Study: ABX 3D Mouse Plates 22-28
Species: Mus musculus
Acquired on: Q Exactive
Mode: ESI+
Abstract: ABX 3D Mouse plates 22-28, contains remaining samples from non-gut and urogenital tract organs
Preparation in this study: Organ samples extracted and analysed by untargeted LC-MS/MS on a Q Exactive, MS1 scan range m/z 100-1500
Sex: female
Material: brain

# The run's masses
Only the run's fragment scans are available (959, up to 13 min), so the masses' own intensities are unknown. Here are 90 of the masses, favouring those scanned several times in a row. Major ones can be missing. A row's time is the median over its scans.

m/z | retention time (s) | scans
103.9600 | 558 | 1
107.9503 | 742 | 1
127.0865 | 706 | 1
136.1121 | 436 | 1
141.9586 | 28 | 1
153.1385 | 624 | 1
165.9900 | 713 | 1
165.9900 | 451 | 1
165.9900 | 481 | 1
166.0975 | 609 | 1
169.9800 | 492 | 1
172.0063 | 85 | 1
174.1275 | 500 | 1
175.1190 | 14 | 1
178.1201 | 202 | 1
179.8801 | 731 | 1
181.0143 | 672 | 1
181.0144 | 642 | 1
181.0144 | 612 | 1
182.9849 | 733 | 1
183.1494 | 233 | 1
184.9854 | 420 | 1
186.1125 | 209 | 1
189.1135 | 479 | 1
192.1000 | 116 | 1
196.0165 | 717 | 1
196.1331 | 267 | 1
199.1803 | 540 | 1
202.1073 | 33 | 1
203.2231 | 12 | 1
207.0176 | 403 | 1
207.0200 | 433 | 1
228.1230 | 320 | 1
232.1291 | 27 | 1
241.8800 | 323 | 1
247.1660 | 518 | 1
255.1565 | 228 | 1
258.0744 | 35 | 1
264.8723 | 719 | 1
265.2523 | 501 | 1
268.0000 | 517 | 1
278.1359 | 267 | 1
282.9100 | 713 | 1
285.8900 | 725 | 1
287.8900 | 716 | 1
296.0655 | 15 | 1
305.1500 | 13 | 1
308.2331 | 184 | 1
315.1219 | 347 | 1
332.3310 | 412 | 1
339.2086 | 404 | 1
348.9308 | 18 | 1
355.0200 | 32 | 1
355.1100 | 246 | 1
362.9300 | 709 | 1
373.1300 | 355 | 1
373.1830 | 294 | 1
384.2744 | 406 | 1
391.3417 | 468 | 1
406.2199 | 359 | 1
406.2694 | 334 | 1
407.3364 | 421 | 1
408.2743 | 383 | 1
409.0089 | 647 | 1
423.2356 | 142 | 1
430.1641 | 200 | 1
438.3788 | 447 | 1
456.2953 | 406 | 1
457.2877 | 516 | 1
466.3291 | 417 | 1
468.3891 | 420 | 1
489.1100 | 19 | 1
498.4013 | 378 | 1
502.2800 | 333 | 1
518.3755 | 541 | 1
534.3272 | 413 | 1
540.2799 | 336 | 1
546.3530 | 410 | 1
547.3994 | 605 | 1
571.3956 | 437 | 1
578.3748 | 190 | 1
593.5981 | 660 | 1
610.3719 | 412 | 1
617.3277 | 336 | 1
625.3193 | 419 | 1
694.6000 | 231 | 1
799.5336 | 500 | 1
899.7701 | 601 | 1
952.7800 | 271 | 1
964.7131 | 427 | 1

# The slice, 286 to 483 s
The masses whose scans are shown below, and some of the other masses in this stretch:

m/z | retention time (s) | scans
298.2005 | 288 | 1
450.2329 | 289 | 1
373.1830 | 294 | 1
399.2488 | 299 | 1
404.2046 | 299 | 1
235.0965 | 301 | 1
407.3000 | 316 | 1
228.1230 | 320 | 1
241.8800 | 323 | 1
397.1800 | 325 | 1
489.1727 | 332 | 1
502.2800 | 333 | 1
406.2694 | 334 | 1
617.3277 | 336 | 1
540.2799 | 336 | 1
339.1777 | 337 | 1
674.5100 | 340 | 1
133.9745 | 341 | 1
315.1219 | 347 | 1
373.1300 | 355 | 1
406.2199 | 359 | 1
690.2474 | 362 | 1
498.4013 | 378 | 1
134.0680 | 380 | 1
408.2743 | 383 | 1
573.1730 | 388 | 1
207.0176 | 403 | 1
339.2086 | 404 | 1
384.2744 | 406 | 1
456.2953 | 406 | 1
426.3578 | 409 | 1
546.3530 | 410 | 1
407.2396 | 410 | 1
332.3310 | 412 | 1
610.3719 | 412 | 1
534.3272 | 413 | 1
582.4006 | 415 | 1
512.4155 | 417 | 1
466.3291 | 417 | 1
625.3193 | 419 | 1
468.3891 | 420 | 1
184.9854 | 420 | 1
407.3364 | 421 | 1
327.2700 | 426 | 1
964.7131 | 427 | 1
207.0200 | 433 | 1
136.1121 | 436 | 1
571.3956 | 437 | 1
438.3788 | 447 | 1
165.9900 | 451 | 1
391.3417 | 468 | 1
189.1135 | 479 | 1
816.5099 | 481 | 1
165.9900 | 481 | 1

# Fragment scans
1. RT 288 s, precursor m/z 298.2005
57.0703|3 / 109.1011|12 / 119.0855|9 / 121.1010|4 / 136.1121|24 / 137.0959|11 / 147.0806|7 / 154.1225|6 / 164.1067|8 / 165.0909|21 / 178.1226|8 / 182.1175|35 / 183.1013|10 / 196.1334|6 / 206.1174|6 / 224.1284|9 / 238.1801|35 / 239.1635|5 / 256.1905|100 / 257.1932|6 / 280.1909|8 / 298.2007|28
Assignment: Best ion formula, uncertain: C16H28NO4+. Confidence 0.81.
Peak formulas, by exact mass: m/z 298.2007 precursor; m/z 280.1909 C16H26NO3+ (H2O lost); m/z 256.1905 C14H26NO3+ (C2H2O lost); m/z 239.1635 C14H23O3+ (C2H5NO lost); m/z 238.1801 C14H24NO2+ (C2H4O2 lost); m/z 224.1284 C12H18NO3+ (C4H10O lost); m/z 196.1334 C11H18NO2+; m/z 183.1013 C10H15O3+; m/z 182.1175 C10H16NO2+; m/z 178.1226 C11H16NO+; m/z 165.0909 C10H13O2+; m/z 164.1067 C10H14NO+; m/z 154.1225 C9H16NO+; m/z 147.0806 C10H11O+; m/z 137.0959 C9H13O+; m/z 136.1121 C9H14N+; m/z 121.1010 C9H13+; m/z 119.0855 C9H11+; m/z 109.1011 C8H13+

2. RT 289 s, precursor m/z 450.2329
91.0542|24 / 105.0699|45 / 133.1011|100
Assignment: Best ion formula, uncertain: C20H36NO10+. This ion alone may not settle the call. Confidence 0.80.
Peak formulas, by exact mass: m/z 133.1011 C10H13+; m/z 105.0699 C8H9+; m/z 91.0542 C7H7+

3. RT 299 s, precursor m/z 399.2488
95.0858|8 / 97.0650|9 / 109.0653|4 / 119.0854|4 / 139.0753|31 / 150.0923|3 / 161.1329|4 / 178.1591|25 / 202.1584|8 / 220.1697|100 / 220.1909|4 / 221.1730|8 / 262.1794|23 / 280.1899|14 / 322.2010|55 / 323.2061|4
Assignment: C20H35N2O6+; most likely C20H31NO6 as [M+NH4]+. No structure assigned. This ion alone may not settle the call. Confidence 0.92.
Peak formulas, by exact mass: m/z 322.2010 C18H28NO4+ (C2H7NO2 lost); m/z 280.1899 C16H26NO3+; m/z 262.1794 C16H24NO2+; m/z 220.1909 C11H26NO3+; m/z 220.1697 C14H22NO+; m/z 202.1584 C14H20N+; m/z 178.1591 C12H20N+; m/z 161.1329 C12H17+; m/z 139.0753 C8H11O2+; m/z 119.0854 C9H11+; m/z 109.0653 C7H9O+; m/z 97.0650 C6H9O+; m/z 95.0858 C7H11+

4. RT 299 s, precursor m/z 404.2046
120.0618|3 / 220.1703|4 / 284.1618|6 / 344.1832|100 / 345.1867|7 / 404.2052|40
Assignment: Appears at about the same time as scan 3, and the two masses fit one molecule, C20H31NO6, as [M+NH4]+ there and [M+Na]+ here. That would make the ion C20H31NNaO6+.
Peak formulas, by exact mass: m/z 404.2052 precursor; m/z 344.1832 C18H27NNaO4+ (C2H4O2 lost); m/z 284.1618 C16H23NNaO2+

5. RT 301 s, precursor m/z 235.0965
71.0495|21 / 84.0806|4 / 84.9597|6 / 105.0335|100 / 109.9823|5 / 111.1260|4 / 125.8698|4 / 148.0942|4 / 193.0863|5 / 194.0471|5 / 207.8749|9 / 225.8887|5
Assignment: Ion formula C13H15O4+; adduct and structure open. Confidence 0.99.
Peak formulas, by exact mass: m/z 193.0863 C11H13O3+ (C2H2O lost); m/z 105.0335 C7H5O+; m/z 71.0495 C4H7O+

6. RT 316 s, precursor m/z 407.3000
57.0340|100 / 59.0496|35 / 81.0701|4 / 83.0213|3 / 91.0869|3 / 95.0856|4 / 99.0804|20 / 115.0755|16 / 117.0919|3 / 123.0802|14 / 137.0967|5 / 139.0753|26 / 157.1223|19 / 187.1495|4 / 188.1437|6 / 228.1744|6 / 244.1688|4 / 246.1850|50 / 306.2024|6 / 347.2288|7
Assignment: [M+H]+ of C21H42O7; best candidate, uncertain: C=CCOCC(C)OCC(C)OCC(C)OCC(C)OCC(C)OCC(C)O. Confidence 0.55. Likely class: Organooxygen compounds.
Structure candidates for C21H42O7 [M+H]+, most likely first: C=CCOCC(C)OCC(C)OCC(C)OCC(C)OCC(C)OCC(C)O 0.55; not listed 0.45
Peak formulas, by exact mass: m/z 157.1223 C9H17O2+; m/z 139.0753 C8H11O2+; m/z 137.0967 C9H13O+; m/z 123.0802 C8H11O+; m/z 115.0755 C6H11O2+; m/z 99.0804 C6H11O+; m/z 95.0856 C7H11+; m/z 81.0701 C6H9+; m/z 59.0496 C3H7O+; m/z 57.0340 C3H5O+

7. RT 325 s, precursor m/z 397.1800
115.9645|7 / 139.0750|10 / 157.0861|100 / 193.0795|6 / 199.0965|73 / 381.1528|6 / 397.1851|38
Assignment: The ion at 199.0965 would be the monomer if this is a proton-bound dimer. Low-mass fragments fit 157.0861 C8H13O3+. Candidate ion formulas, none certain: C19H29N2O5S+ 0.11.

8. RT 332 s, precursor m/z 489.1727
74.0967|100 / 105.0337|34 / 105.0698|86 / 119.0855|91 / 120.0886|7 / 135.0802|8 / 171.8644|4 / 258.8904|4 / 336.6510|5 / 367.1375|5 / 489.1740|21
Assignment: Low-mass fragments fit 135.0802 C9H11O+, 119.0855 C9H11+, 105.0698 C8H9+, 74.0967 C4H12N+. Candidate ion formulas, none certain: C20H29N2O12+ 0.22.

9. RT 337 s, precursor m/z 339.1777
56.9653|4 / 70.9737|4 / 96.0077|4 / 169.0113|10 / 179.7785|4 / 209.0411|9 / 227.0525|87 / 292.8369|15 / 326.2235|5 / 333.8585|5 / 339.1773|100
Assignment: C16H28NaO6+; most likely C16H28O6 as [M+Na]+. No structure assigned. This scan alone may not settle the call. Confidence 0.87.
Peak formulas, by exact mass: m/z 339.1773 precursor; m/z 227.0525 C8H12NaO6+; m/z 169.0113 C5H6NaO5+

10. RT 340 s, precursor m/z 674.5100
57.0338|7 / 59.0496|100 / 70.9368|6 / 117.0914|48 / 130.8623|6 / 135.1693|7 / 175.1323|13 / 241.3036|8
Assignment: Low-mass fragments fit 117.0914 C6H13O2+, 59.0496 C3H7O+, 57.0338 C3H5O+. Candidate ion formulas, none certain: C37H73NO7P+ 0.43.

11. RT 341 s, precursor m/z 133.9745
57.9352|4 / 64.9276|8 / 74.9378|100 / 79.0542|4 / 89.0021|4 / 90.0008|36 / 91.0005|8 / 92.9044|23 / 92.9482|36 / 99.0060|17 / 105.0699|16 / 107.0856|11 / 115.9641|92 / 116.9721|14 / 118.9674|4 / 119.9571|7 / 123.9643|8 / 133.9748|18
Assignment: Precursor loses H2O to 115.9641.

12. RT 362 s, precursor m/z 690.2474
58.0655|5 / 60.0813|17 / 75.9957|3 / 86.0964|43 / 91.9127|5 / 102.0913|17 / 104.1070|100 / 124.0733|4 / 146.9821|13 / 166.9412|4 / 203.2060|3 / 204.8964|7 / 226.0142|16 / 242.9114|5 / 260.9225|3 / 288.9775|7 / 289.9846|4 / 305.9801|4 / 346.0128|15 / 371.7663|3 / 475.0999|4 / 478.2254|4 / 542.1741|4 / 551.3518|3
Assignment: Low-mass fragments fit 104.1070 C5H14NO+, 102.0913 C5H12NO+, 86.0964 C5H12N+, 60.0813 C3H10N+.

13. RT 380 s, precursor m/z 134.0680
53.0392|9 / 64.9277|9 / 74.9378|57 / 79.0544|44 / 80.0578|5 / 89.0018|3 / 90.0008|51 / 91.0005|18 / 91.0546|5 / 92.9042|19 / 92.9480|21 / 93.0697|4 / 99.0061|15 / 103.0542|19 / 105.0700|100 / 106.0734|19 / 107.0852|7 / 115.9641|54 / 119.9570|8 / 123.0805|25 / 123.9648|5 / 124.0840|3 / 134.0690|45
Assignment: Ion formula C9H9O+; adduct and structure open. The selected precursor is its M+1 isotope peak.

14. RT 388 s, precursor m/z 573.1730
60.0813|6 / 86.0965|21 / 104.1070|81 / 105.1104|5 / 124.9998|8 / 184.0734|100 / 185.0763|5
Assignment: Low-mass fragments fit 104.1070 C5H14NO+, 86.0965 C5H12N+, 60.0813 C3H10N+.

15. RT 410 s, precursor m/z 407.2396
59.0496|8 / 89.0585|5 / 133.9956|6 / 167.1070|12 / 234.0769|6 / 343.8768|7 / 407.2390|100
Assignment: Best ion formula, uncertain: C21H36NaO6+. This scan alone may not settle the call.

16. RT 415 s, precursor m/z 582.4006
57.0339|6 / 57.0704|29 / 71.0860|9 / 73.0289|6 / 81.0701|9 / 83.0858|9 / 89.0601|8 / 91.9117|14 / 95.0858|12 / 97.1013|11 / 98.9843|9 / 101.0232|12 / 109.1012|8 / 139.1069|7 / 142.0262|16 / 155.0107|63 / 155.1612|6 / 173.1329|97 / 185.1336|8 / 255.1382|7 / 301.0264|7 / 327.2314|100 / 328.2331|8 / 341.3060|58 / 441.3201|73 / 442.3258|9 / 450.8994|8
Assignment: Low-mass fragments fit 173.1329 C13H17+, 109.1012 C8H13+, 101.0232 C4H5O3+, 97.1013 C7H13+, 95.0858 C7H11+, 89.0601 C4H9O2+, 83.0858 C6H11+, 81.0701 C6H9+, 73.0289 C3H5O2+, 71.0860 C5H11+, 57.0704 C4H9+, 57.0339 C3H5O+.

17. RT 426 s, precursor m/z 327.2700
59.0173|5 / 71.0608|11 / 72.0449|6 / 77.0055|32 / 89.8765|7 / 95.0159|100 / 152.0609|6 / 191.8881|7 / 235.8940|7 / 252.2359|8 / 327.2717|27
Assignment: Low-mass fragments fit 72.0449 C3H6NO+, 71.0608 C3H7N2+.

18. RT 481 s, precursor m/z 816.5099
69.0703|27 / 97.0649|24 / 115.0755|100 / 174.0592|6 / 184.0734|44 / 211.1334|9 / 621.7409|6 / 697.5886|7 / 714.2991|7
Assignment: Low-mass fragments fit 115.0755 C6H11O2+, 97.0649 C6H9O+, 69.0703 C5H9+.

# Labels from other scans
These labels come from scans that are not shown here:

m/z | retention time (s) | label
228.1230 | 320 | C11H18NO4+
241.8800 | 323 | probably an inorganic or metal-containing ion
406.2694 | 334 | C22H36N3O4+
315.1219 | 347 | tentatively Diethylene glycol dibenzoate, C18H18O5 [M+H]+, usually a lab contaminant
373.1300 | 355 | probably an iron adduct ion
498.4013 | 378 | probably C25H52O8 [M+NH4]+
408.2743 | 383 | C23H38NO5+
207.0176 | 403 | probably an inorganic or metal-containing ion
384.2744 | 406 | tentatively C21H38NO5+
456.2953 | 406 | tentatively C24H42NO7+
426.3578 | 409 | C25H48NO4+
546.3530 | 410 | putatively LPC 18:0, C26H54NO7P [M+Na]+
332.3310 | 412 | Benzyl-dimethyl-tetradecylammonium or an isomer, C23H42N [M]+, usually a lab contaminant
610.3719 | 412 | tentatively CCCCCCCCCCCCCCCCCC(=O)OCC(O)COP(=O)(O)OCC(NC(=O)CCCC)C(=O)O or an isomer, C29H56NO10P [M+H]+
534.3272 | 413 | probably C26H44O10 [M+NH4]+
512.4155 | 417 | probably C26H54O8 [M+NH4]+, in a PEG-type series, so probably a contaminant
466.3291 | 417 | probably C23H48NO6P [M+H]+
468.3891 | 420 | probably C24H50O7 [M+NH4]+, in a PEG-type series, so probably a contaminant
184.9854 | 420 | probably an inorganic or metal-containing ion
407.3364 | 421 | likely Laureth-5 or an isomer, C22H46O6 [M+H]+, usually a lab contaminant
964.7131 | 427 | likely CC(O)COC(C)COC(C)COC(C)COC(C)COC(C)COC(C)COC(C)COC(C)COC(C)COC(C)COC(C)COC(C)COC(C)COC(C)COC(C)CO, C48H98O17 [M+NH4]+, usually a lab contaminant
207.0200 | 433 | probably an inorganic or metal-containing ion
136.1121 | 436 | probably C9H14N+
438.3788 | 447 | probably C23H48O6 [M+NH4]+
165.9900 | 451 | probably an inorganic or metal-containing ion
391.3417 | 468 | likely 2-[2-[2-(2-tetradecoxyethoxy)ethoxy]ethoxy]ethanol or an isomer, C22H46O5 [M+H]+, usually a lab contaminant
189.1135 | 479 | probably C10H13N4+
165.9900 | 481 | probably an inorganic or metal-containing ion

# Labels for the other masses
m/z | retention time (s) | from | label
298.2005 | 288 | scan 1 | tentatively C16H28NO4+
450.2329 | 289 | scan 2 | tentatively C20H36NO10+
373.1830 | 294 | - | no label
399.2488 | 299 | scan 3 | probably C20H31NO6 [M+NH4]+
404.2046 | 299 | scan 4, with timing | probably [M+Na]+ of the molecule that gives 399.2488 (C20H31NO6)
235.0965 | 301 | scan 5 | C13H15O4+
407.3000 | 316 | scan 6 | tentatively C=CCOCC(C)OCC(C)OCC(C)OCC(C)OCC(C)OCC(C)O, C21H42O7 [M+H]+, usually a lab contaminant
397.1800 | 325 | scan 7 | no label
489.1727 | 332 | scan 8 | no label
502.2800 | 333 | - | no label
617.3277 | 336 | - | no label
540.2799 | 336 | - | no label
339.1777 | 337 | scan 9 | probably C16H28O6 [M+Na]+
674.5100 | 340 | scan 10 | no label
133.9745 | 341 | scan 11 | no label
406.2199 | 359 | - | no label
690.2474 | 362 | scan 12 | no label
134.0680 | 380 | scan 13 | perhaps an isotope peak of C9H9O+
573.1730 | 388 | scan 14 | no label
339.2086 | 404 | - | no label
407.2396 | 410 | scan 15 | tentatively C21H36NaO6+
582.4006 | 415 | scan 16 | no label
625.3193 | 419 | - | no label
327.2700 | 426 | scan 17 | no label
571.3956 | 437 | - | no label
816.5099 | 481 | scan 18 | no label

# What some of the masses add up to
- At 299 s, 2 masses probably come from one molecule, C20H31NO6: 399.2488 [M+NH4]+ and 404.2046 [M+Na]+.